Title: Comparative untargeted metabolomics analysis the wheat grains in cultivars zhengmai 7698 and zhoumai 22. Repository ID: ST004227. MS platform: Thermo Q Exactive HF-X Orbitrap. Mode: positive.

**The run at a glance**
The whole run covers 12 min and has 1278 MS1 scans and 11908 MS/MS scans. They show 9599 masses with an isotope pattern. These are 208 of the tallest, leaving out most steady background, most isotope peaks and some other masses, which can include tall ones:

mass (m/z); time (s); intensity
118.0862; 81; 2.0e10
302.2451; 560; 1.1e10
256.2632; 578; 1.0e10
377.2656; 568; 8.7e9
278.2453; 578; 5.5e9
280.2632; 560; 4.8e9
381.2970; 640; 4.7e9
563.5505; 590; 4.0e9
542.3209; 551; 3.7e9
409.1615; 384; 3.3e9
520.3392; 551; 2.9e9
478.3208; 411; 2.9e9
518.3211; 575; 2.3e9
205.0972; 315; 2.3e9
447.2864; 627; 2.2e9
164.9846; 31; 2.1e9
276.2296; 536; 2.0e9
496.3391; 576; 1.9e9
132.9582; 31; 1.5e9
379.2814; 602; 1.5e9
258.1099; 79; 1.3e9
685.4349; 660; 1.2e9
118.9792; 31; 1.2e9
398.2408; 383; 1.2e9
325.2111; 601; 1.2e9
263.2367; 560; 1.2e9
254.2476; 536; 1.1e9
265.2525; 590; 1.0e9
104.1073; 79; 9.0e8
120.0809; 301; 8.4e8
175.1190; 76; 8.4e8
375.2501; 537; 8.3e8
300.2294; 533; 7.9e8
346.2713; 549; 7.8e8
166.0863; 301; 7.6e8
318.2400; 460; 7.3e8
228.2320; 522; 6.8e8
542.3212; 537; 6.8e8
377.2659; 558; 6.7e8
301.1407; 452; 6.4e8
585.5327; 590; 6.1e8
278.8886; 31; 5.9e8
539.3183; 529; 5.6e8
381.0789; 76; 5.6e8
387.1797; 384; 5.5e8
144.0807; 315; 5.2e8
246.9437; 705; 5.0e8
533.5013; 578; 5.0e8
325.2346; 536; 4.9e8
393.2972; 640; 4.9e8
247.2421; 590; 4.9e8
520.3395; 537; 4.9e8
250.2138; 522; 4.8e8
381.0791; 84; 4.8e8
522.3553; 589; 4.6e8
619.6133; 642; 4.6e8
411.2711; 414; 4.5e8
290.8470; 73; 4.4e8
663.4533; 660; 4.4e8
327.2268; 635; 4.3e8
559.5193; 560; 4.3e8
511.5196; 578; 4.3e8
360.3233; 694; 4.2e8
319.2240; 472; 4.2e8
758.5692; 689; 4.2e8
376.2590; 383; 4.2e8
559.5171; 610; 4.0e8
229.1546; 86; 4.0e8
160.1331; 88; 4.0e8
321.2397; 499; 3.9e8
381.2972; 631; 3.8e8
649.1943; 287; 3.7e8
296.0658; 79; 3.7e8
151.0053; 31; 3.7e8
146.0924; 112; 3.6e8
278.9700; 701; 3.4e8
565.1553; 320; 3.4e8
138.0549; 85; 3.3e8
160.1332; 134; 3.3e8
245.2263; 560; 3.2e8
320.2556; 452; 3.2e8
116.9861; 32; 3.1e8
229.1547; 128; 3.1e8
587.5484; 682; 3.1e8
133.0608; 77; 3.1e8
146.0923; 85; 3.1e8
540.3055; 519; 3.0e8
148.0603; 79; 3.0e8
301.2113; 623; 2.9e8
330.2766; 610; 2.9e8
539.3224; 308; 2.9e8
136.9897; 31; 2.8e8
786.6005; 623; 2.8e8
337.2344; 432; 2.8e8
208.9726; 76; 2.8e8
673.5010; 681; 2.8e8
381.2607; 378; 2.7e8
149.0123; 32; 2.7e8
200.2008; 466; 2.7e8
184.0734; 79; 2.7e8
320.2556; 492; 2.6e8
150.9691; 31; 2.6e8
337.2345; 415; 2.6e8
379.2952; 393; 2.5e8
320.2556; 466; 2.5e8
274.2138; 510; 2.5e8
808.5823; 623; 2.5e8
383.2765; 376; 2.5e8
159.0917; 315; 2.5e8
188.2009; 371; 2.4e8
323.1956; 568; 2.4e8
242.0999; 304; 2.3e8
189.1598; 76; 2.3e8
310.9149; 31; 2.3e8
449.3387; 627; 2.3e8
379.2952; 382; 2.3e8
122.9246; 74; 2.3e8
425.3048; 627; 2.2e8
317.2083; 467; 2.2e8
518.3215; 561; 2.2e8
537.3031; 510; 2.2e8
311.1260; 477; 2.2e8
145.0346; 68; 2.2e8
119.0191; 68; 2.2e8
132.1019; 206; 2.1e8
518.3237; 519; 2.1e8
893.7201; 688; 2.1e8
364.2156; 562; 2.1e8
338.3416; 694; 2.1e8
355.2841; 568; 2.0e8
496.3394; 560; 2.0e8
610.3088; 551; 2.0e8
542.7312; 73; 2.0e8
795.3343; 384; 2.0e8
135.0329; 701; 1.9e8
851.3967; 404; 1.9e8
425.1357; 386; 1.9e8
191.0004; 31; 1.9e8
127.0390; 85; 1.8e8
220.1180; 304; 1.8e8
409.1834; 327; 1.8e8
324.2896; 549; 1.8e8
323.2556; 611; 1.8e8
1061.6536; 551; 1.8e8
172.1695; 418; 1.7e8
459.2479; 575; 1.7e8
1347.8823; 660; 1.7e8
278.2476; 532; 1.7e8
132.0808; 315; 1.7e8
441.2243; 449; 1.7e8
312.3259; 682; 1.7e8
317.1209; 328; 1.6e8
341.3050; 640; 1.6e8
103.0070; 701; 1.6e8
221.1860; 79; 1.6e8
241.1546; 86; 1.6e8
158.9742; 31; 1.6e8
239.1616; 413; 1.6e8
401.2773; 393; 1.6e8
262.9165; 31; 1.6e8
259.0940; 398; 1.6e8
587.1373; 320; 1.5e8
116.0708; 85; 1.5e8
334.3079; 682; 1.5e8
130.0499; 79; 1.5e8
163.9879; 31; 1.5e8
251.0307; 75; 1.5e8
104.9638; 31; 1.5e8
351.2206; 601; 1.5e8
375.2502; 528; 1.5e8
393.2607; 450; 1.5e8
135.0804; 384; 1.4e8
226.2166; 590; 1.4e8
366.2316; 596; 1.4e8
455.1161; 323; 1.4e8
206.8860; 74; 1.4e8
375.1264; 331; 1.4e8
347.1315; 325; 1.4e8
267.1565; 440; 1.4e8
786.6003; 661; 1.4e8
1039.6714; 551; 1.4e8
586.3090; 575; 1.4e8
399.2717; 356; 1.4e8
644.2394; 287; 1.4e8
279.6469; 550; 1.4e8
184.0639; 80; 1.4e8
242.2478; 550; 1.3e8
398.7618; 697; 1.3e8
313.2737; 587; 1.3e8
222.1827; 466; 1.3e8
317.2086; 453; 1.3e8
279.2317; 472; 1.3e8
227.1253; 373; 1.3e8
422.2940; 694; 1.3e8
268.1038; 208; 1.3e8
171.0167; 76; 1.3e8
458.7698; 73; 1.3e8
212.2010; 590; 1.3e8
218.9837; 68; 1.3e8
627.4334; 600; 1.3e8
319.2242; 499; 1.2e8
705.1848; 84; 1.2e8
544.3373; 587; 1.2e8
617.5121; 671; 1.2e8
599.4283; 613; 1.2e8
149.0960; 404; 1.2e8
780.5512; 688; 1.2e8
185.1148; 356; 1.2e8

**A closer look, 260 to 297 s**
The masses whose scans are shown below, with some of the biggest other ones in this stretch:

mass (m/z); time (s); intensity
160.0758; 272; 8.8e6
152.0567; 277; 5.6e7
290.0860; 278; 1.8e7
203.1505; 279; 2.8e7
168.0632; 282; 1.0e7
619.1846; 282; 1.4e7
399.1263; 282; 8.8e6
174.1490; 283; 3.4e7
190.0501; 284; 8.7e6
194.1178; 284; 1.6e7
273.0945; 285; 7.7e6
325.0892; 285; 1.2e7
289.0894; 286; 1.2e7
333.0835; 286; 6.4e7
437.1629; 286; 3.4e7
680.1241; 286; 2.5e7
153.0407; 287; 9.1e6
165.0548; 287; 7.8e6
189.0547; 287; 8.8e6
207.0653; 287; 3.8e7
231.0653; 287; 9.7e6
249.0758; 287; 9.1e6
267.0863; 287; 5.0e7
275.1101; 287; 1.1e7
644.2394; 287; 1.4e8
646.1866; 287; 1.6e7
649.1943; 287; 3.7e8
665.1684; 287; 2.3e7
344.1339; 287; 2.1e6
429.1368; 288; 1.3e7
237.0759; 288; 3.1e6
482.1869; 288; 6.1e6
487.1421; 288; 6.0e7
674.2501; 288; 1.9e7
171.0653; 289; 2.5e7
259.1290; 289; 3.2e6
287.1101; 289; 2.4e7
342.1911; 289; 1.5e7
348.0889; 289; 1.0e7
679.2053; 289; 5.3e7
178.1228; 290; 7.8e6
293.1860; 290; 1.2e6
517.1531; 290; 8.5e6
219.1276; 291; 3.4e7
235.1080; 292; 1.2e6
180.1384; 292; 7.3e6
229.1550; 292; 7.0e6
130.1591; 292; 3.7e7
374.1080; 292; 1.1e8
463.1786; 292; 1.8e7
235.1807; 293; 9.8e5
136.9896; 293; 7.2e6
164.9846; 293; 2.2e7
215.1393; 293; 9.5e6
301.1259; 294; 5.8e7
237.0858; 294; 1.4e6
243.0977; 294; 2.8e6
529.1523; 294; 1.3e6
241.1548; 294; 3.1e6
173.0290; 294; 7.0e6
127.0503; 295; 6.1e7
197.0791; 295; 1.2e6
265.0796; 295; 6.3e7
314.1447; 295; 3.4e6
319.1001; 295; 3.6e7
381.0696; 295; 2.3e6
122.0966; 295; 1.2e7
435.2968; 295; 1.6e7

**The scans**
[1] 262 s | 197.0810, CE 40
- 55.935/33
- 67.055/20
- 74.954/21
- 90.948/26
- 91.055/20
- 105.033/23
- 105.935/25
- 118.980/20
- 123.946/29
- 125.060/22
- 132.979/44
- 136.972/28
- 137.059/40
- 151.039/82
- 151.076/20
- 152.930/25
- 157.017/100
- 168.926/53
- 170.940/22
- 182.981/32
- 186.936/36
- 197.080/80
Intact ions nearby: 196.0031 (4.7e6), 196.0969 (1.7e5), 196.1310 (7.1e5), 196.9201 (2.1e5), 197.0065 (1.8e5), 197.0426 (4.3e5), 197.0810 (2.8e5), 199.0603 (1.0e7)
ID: Best ion formula, uncertain: C10H13O4+. The call may need more than this one scan. The spectrum may be mixed.

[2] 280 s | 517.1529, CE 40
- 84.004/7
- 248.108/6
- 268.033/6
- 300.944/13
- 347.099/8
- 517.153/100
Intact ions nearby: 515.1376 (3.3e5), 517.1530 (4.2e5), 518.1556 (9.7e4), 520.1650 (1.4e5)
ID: C20H30NaO14+; most likely C20H30O14 as [M+Na]+. No structure assigned. A better scan would help confirm this.
Peak assignments:
m/z 347.099 C14H19O10+
m/z 517.153 precursor

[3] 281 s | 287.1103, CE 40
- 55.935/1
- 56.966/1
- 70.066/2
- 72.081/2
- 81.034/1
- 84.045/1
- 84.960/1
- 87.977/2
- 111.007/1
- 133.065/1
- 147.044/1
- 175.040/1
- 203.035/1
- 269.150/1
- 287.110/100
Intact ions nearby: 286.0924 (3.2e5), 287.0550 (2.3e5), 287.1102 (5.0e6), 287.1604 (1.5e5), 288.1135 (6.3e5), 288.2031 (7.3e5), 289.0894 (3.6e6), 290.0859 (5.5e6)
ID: Fragments with one fitting formula: 84.045 C4H6NO+, 81.034 C5H5O+, 72.081 C4H10N+, 70.066 C4H8N+. Commonly read as 84.045 (glutamate or glutamine fragment), 70.066 (proline immonium), though other structures fit.

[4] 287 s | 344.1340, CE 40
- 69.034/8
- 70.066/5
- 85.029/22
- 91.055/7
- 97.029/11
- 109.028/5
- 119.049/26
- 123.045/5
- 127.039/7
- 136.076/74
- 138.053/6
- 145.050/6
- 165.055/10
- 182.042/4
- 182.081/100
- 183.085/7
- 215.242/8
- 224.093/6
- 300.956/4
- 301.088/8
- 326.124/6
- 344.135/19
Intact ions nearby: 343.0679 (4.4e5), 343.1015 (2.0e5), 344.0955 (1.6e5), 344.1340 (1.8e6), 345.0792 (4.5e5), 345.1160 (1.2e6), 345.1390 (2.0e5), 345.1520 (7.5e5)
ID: The ion is C15H22NO8+. Class: Carboxylic acids and derivatives.
Peak assignments:
m/z 69.034 C4H5O+
m/z 70.066 C4H8N+
m/z 85.029 C4H5O2+
m/z 91.055 C7H7+
m/z 97.029 C5H5O2+
m/z 109.028 C6H5O2+
m/z 119.049 C8H7O+
m/z 123.045 C7H7O2+
m/z 127.039 C6H7O3+
m/z 136.076 C8H10NO+
m/z 145.050 C6H9O4+
m/z 165.055 C9H9O3+
m/z 182.081 C9H12NO3+
m/z 224.093 C11H14NO4+
m/z 326.124 C15H20NO7+
m/z 344.135 precursor

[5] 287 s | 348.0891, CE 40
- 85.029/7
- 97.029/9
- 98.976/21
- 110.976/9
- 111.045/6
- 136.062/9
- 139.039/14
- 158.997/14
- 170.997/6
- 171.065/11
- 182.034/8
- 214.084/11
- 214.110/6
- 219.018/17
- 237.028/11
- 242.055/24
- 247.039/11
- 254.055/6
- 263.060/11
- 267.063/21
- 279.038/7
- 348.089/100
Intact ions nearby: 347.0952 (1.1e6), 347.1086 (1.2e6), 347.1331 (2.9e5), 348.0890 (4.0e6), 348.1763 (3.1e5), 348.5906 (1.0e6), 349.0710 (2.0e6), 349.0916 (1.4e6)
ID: Fragments with one fitting formula: 139.039 C7H7O3+, 136.062 C5H6N5+, 111.045 C6H7O2+, 97.029 C5H5O2+, 85.029 C4H5O2+. Commonly read as 136.062 (protonated adenine), though other structures fit.

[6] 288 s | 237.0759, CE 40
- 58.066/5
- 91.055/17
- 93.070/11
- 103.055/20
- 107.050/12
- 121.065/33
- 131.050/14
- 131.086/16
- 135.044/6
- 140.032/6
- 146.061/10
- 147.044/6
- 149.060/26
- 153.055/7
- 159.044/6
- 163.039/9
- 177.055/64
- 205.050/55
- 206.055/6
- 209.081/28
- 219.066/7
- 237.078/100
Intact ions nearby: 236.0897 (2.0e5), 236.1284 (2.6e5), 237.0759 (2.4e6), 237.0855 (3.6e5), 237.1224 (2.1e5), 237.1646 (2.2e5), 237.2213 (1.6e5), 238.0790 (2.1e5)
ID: The ion is C12H13O5+.
Peak assignments:
m/z 91.055 C7H7+
m/z 93.070 C7H9+
m/z 103.055 C8H7+
m/z 107.050 C7H7O+
m/z 121.065 C8H9O+
m/z 131.050 C9H7O+
m/z 131.086 C10H11+
m/z 135.044 C8H7O2+
m/z 147.044 C9H7O2+
m/z 149.060 C9H9O2+
m/z 153.055 C8H9O3+
m/z 159.044 C10H7O2+
m/z 163.039 C9H7O3+
m/z 177.055 C10H9O3+
m/z 205.050 C11H9O4+
m/z 209.081 C11H13O4+
m/z 219.066 C12H11O4+
m/z 237.078 precursor

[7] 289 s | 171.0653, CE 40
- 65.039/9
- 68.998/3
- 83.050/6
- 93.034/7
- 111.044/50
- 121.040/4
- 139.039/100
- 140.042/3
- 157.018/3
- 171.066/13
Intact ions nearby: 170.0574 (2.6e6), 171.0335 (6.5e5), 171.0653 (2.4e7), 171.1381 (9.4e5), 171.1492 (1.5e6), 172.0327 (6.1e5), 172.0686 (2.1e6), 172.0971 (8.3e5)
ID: C8H11O4+; most likely C8H10O4 as [M+H]+. No structure assigned.
Peak assignments:
m/z 65.039 C5H5+
m/z 83.050 C5H7O+
m/z 93.034 C6H5O+
m/z 111.044 C6H7O2+
m/z 139.039 C7H7O3+
m/z 171.066 precursor

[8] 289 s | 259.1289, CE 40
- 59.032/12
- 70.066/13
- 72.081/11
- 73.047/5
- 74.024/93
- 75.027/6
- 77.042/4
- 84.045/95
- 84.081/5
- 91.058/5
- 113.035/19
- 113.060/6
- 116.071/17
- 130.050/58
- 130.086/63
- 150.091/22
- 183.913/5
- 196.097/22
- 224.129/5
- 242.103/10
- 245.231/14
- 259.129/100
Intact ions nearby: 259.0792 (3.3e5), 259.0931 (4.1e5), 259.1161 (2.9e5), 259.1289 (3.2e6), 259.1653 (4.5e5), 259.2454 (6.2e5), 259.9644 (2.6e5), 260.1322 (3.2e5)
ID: C11H19N2O5+; most likely C11H18N2O5 as [M+H]+. No structure assigned. Class: Carboxylic acids and derivatives.
Chance of each structure for C11H18N2O5 [M+H]+:
C=C(C)CC(NC(=O)CCC(N)C(=O)O)C(=O)O (in silico) 0.12
not listed 0.88
Peak assignments:
m/z 70.066 C4H8N+
m/z 72.081 C4H10N+
m/z 74.024 C2H4NO2+
m/z 84.045 C4H6NO+
m/z 84.081 C5H10N+
m/z 113.035 C4H5N2O2+
m/z 113.060 C6H9O2+
m/z 116.071 C5H10NO2+
m/z 130.050 C5H8NO3+
m/z 130.086 C6H12NO2+
m/z 150.091 C9H12NO+
m/z 196.097 C10H14NO3+
m/z 242.103 C11H16NO5+
m/z 259.129 precursor

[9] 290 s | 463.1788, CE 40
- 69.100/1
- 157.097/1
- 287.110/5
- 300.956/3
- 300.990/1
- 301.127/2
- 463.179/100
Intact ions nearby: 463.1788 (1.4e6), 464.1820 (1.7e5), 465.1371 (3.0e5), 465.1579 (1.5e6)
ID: Best ion formula, uncertain: C18H32NaO12+.
Chance of each structure for C18H32O12 [M+Na]+:
CCCCCC(=O)OCC1OC(OC2OC(CO)C(O)C(O)C2O)C(O)C(O)C1O 0.14
not listed 0.86
Peak assignments:
m/z 287.110 C11H20NaO7+
m/z 301.127 C12H22NaO7+
m/z 463.179 precursor

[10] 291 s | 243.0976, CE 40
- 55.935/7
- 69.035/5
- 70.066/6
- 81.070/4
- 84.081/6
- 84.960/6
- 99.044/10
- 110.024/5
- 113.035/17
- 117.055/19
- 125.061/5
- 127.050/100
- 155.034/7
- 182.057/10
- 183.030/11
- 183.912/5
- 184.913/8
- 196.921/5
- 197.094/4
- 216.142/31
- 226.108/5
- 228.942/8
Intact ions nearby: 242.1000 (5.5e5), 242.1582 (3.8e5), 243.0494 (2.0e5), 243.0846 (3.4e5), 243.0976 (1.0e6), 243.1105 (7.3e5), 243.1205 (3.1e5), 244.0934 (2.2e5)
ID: C10H15N2O5+; most likely C10H14N2O5 as [M+H]+. No structure assigned.
Chance of each structure for C10H14N2O5 [M+H]+:
Thymidine, Cc1cn(C2CC(O)C(CO)O2)c(=O)[nH]c1=O 0.09
CC(=O)C1=NC(=O)N(C2CC(O)C(CO)O2)C1 0.03
not listed 0.88
Peak assignments:
m/z 69.035 C4H5O+
m/z 70.066 C4H8N+
m/z 81.070 C6H9+
m/z 84.081 C5H10N+
m/z 99.044 C5H7O2+
m/z 110.024 C5H4NO2+
m/z 113.035 C4H5N2O2+
m/z 117.055 C5H9O3+
m/z 125.061 C7H9O2+
m/z 127.050 C5H7N2O2+
m/z 155.034 C7H7O4+
m/z 183.030 C8H7O5+

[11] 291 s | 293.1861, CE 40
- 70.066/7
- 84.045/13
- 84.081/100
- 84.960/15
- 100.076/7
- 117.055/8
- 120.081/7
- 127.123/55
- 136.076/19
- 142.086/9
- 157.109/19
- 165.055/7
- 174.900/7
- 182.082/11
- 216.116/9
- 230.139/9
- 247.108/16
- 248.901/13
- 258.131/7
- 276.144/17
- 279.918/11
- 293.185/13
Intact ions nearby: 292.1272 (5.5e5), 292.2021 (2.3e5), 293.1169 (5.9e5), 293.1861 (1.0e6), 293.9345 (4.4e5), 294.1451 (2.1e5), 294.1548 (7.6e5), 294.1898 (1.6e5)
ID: The ion is C16H25N2O3+.
Peak assignments:
m/z 70.066 C4H8N+
m/z 84.045 C4H6NO+
m/z 84.081 C5H10N+
m/z 100.076 C5H10NO+
m/z 117.055 C5H9O3+
m/z 120.081 C8H10N+
m/z 127.123 C7H15N2+
m/z 136.076 C8H10NO+
m/z 142.086 C7H12NO2+
m/z 165.055 C9H9O3+
m/z 182.082 C9H12NO3+
m/z 293.185 precursor

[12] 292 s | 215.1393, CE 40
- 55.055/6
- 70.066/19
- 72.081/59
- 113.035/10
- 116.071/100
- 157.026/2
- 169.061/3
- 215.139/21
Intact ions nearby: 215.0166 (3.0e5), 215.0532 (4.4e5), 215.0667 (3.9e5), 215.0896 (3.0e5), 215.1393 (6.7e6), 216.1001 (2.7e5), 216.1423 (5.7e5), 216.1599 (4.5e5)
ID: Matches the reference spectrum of Valylproline. Formula C10H18N2O3, ion [M+H]+, structure C1CCC(C(=O)O)N1C(=O)C(N)C(C)C. Class: Organic acids and derivatives / Carboxylic acids and derivatives.
Peak assignments:
m/z 55.055 C4H7+
m/z 70.066 C4H8N+ pyrrolinium (proline/pyrrolidine immonium)
m/z 72.081 C4H10N+ valine immonium
m/z 116.071 C5H10NO2+
m/z 215.139 precursor

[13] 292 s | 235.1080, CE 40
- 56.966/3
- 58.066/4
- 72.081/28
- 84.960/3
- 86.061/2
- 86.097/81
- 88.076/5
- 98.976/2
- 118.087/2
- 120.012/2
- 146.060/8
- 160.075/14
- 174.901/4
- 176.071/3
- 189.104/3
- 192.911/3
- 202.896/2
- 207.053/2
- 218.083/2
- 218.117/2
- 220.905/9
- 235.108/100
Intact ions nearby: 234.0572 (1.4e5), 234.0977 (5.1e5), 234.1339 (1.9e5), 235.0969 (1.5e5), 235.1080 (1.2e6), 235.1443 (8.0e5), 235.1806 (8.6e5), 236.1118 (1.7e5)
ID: The ion is C12H15N2O3+. A better scan would help confirm this. The spectrum may be mixed.

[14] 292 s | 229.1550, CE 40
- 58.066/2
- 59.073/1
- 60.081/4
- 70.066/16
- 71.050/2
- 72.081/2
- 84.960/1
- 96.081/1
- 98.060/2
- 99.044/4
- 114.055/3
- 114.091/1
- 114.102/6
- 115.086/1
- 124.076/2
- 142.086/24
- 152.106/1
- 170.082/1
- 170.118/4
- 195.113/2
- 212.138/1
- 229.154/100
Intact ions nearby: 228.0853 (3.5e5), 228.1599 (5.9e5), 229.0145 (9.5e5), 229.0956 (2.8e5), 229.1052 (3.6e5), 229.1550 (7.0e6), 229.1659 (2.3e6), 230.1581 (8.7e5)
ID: Ranked ion formulas (unconfirmed): C11H21N2O3+ 0.89. Top candidate: [M+H]+ of C11H20N2O3. Assuming C11H21N2O3+: assigned product ions: 195.113 C10H15N2O2+, 170.118 C9H16NO2+, 170.082 C8H12NO3+, 142.086 C7H12NO2+, 124.076 C7H10NO+, 114.091 C6H12NO+, 114.055 C5H8NO2+, 99.044 C5H7O2+, 98.060 C5H8NO+, 72.081 C4H10N+, 71.050 C4H7O+, 70.066 C4H8N+, 60.081 C3H10N+, 58.066 C3H8N+. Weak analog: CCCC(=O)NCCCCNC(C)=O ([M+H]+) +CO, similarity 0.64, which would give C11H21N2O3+.

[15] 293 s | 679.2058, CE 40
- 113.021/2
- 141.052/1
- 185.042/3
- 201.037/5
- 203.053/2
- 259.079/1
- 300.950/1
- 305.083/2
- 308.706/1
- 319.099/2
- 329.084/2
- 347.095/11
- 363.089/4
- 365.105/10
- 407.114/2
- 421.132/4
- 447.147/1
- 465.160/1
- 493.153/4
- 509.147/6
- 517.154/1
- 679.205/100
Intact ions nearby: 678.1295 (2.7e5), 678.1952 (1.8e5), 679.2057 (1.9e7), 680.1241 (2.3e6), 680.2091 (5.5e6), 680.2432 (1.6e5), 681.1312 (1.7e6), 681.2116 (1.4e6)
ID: C26H40NaO19+; most likely C26H40O19 as [M+Na]+. No structure assigned.
Peak assignments:
m/z 113.021 C3H6NaO3+
m/z 141.052 C5H10NaO3+
m/z 185.042 C6H10NaO5+
m/z 201.037 C6H10NaO6+
m/z 203.053 C6H12NaO6+
m/z 259.079 C9H16NaO7+
m/z 347.095 C12H20NaO10+
m/z 365.105 C12H22NaO11+
m/z 421.132 C15H26NaO12+
m/z 447.147 C17H28NaO12+
m/z 465.160 C17H30NaO13+
m/z 493.153 C18H30NaO14+
m/z 517.154 C20H30NaO14+
m/z 679.205 precursor

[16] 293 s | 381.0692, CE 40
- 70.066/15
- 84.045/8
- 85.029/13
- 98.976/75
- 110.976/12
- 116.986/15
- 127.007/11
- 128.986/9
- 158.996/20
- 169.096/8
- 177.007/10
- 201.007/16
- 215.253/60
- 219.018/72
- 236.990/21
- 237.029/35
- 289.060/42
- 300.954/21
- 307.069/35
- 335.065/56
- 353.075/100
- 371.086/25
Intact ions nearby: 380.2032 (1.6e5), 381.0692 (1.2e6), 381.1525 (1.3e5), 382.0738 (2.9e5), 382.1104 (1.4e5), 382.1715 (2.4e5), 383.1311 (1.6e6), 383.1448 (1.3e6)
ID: Precursor loses CO to 353.075, CH2O2 to 335.065, C2H2O3 to 307.069, C6H10O5 to 219.018. Fragments with one fitting formula: 85.029 C4H5O2+, 84.045 C4H6NO+, 70.066 C4H8N+. Commonly read as 70.066 (proline immonium), though other structures fit.

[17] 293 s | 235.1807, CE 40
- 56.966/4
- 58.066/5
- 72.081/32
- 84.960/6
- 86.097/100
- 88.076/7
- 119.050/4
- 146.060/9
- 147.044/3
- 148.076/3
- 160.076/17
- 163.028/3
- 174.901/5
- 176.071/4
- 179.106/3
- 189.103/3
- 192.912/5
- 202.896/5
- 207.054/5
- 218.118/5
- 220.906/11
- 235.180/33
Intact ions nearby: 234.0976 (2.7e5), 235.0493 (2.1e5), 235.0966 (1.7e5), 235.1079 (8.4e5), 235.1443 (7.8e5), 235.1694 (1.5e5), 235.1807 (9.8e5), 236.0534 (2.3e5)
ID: C14H23N2O+; most likely C14H22N2O as [M+H]+. No structure assigned. Class: Carboxylic acids and derivatives.
Peak assignments:
m/z 58.066 C3H8N+
m/z 72.081 C4H10N+
m/z 86.097 C5H12N+
m/z 88.076 C4H10NO+
m/z 235.180 precursor

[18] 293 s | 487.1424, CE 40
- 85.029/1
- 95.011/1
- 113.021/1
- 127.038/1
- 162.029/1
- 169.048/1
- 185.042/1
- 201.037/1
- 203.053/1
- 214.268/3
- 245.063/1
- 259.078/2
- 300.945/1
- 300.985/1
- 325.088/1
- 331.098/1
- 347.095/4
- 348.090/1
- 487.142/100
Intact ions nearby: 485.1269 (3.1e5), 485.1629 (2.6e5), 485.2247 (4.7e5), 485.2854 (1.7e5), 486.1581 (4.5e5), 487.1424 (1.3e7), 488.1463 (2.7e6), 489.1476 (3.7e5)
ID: C19H28NaO13+; most likely C19H28O13 as [M+Na]+. No structure assigned.
Peak assignments:
m/z 85.029 C4H5O2+
m/z 95.011 C3H4NaO2+
m/z 113.021 C3H6NaO3+
m/z 162.029 C7H7NaO3+•
m/z 169.048 C6H10NaO4+
m/z 185.042 C6H10NaO5+
m/z 201.037 C6H10NaO6+
m/z 203.053 C6H12NaO6+
m/z 245.063 C8H14NaO7+
m/z 347.095 C12H20NaO10+
m/z 487.142 precursor

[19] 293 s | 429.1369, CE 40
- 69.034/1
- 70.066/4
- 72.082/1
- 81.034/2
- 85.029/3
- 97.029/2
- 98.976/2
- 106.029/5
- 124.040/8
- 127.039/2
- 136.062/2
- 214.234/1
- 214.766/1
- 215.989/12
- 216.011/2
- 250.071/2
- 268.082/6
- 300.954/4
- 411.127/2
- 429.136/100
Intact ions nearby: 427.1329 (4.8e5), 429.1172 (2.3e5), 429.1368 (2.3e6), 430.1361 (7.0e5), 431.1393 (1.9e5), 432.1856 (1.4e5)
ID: Precursor loses H2O to 411.127. Fragments with one fitting formula: 136.062 C5H6N5+, 124.040 C6H6NO2+, 97.029 C5H5O2+, 85.029 C4H5O2+, 81.034 C5H5O+, 70.066 C4H8N+, 69.034 C4H5O+. Commonly read as 136.062 (protonated adenine), 70.066 (proline immonium), though other structures fit.

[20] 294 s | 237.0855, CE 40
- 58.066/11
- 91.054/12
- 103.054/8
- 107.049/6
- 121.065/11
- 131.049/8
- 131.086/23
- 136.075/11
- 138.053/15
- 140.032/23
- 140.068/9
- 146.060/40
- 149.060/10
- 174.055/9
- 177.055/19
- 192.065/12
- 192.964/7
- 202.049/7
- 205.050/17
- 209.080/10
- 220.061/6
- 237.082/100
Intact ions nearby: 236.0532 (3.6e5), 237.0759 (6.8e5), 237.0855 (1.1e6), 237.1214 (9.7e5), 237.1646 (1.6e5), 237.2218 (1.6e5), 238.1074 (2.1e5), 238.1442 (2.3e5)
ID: Fragments with one fitting formula: 121.065 C8H9O+, 107.049 C7H7O+, 103.054 C8H7+, 91.054 C7H7+, 58.066 C3H8N+. Commonly read as 91.054 (benzyl or tropylium), though other structures fit. The spectrum may be mixed.

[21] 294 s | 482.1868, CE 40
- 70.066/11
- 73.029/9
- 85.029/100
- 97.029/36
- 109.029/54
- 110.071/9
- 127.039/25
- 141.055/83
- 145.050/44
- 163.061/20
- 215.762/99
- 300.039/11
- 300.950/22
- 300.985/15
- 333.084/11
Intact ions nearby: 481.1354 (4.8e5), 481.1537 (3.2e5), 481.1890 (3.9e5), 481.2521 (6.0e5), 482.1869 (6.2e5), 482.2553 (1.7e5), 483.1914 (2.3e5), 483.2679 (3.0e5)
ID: Comes out with scan 18, and together they fit one molecule, C19H28O13, as [M+Na]+ there and [M+NH4]+ here. So this ion is probably C19H32NO13+.
Peak assignments:
m/z 73.029 C3H5O2+
m/z 85.029 C4H5O2+
m/z 97.029 C5H5O2+
m/z 109.029 C6H5O2+
m/z 127.039 C6H7O3+
m/z 141.055 C7H9O3+
m/z 145.050 C6H9O4+
m/z 163.061 C6H11O5+
m/z 333.084 C13H17O10+

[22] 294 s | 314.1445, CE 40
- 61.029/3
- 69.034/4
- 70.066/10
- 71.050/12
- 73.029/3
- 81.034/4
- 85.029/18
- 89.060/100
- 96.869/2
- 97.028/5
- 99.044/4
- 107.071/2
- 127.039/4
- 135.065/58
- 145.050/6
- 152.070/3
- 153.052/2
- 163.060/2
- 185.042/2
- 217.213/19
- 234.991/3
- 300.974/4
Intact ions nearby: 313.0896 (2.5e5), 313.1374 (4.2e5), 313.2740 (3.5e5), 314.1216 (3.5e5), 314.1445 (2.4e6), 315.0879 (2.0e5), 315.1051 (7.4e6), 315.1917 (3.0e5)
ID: The ion is C11H24NO9+.
Peak assignments:
m/z 71.050 C4H7O+
m/z 81.034 C5H5O+
m/z 85.029 C4H5O2+
m/z 89.060 C4H9O2+
m/z 97.028 C5H5O2+
m/z 135.065 C5H11O4+
m/z 145.050 C6H9O4+

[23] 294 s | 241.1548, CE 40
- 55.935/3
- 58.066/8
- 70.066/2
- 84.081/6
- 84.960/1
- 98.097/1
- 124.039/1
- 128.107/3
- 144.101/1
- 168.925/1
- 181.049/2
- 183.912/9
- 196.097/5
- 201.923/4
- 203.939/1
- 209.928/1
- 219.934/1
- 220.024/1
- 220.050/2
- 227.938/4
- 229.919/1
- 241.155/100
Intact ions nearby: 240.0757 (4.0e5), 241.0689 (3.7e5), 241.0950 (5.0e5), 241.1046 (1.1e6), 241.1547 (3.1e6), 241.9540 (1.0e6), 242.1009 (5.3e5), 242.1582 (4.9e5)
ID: Best ion formula, uncertain: C12H21N2O3+.

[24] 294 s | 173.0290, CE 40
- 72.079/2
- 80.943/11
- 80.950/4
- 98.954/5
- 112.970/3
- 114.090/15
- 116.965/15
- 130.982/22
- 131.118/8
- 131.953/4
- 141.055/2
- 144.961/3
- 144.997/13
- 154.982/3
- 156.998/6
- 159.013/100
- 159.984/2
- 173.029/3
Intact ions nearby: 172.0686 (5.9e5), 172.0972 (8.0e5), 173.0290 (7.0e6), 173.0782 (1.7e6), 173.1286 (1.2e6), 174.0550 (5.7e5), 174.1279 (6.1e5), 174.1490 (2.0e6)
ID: Reads as magnesium adduct ion (MgC4H6N4ONa+).

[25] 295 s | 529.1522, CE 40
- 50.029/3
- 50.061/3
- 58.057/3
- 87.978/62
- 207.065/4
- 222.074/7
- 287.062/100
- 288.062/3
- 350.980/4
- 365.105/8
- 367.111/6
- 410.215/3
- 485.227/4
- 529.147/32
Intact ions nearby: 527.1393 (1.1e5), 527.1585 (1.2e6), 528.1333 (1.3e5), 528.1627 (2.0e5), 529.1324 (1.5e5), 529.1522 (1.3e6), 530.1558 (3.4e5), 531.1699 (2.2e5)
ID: Ranked ion formulas (unconfirmed): C15H31N4NaO13P+ 0.19.

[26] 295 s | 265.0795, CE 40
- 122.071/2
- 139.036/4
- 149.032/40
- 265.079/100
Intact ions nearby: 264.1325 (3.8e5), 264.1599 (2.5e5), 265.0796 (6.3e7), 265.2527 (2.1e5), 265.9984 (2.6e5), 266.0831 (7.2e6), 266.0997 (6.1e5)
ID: Comes out with scan 10, and the two masses fit one molecule, C10H14N2O5, as [M+H]+ there and [M+Na]+ here. Likely Thymidine, Cc1cn(C2CC(O)C(CO)O2)c(=O)[nH]c1=O (C10H14N2O5, [M+Na]+). Class: Pyrimidine nucleosides.
Chance of each structure for C10H14N2O5 [M+Na]+:
Thymidine, Cc1cn(C2CC(O)C(CO)O2)c(=O)[nH]c1=O 0.77
not listed 0.23
Peak assignments:
m/z 149.032 C5H6N2NaO2+
m/z 265.079 precursor

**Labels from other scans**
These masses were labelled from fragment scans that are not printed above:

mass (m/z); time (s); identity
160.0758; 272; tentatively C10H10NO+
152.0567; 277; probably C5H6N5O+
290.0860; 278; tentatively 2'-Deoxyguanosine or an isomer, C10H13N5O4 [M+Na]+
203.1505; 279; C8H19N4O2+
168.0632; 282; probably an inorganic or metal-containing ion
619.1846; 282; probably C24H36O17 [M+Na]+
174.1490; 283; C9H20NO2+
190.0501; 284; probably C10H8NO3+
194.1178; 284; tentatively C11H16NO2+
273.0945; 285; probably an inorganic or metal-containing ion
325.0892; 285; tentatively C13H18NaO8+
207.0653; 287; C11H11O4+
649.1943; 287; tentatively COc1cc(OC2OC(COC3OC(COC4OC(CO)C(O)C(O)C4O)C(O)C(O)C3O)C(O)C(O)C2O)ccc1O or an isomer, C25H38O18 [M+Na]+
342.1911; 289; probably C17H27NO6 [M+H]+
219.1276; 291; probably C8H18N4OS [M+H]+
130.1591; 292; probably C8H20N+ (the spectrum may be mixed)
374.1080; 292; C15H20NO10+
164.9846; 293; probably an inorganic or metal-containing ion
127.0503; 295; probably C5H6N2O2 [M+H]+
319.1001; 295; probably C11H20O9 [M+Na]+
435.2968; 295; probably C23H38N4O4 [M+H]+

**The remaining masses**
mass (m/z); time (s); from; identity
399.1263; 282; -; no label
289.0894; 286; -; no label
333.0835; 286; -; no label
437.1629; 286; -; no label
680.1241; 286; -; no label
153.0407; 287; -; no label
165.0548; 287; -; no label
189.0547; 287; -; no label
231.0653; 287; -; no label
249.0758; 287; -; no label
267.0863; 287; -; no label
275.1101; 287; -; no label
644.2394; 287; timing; probably [M+NH4]+ of the molecule that gives 649.1943 (C25H38O18)
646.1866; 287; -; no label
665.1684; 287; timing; probably [M+K]+ of the molecule that gives 649.1943 (C25H38O18)
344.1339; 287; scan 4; C15H22NO8+
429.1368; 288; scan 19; no label
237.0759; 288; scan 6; C12H13O5+
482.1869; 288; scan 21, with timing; probably [M+NH4]+ of the molecule that gives 487.1421 (C19H28O13)
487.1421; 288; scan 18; probably C19H28O13 [M+Na]+
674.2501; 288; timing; probably [M+NH4]+ of the molecule that gives 679.2053 (C26H40O19)
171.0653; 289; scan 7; probably C8H10O4 [M+H]+
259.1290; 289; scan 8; probably C11H18N2O5 [M+H]+
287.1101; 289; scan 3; no label
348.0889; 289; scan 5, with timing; probably an in-source fragment of the molecule that gives 487.1421 (C19H28O13)
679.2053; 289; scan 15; probably C26H40O19 [M+Na]+
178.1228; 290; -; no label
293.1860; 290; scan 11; C16H25N2O3+
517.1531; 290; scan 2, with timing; C20H30NaO14+, probably an in-source fragment of the molecule that gives 679.2053 (C26H40O19)
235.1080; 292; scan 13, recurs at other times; probably C12H15N2O3+ (the spectrum may be mixed) (perhaps background, or a peak's tail)
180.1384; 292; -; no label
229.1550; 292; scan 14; no label
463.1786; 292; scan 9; tentatively C18H32NaO12+
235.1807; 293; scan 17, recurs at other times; probably C14H22N2O [M+H]+ (perhaps background, or a peak's tail)
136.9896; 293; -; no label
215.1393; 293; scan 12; putatively Valylproline, C10H18N2O3 [M+H]+
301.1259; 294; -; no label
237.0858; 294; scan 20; no label
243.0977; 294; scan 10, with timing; probably [M+H]+ of the molecule that gives 265.0796 (likely Thymidine)
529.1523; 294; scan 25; no label
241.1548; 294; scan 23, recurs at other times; tentatively C12H21N2O3+ (perhaps background, or a peak's tail)
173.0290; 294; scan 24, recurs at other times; probably a magnesium adduct ion (perhaps background, or a peak's tail)
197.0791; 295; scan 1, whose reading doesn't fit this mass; no label
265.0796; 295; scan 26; likely Thymidine, C10H14N2O5 [M+Na]+
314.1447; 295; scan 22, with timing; probably [M+NH4]+ of the molecule that gives 319.1001 (C11H20O9)
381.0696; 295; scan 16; no label
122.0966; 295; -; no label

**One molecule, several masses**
- At 287 s, 3 masses probably come from one molecule, tentatively COc1cc(OC2OC(COC3OC(COC4OC(CO)C(O)C(O)C4O)C(O)C(O)C3O)C(O)C(O)C2O)ccc1O or an isomer (C25H38O18): 649.1943 [M+Na]+, 644.2394 [M+NH4]+ and 665.1684 [M+K]+.
- At 288 s, 3 masses probably come from one molecule, C19H28O13: 487.1421 [M+Na]+, 482.1869 [M+NH4]+ and 348.0889 fragment.
- At 289 s, 3 masses probably come from one molecule, C26H40O19: 679.2053 [M+Na]+, 674.2501 [M+NH4]+ and 517.1531 fragment.
- At 295 s, 2 masses probably come from one molecule, likely Thymidine (C10H14N2O5): 265.0796 [M+Na]+ and 243.0977 [M+H]+.
- At 295 s, 2 masses probably come from one molecule, C11H20O9: 319.1001 [M+Na]+ and 314.1447 [M+NH4]+.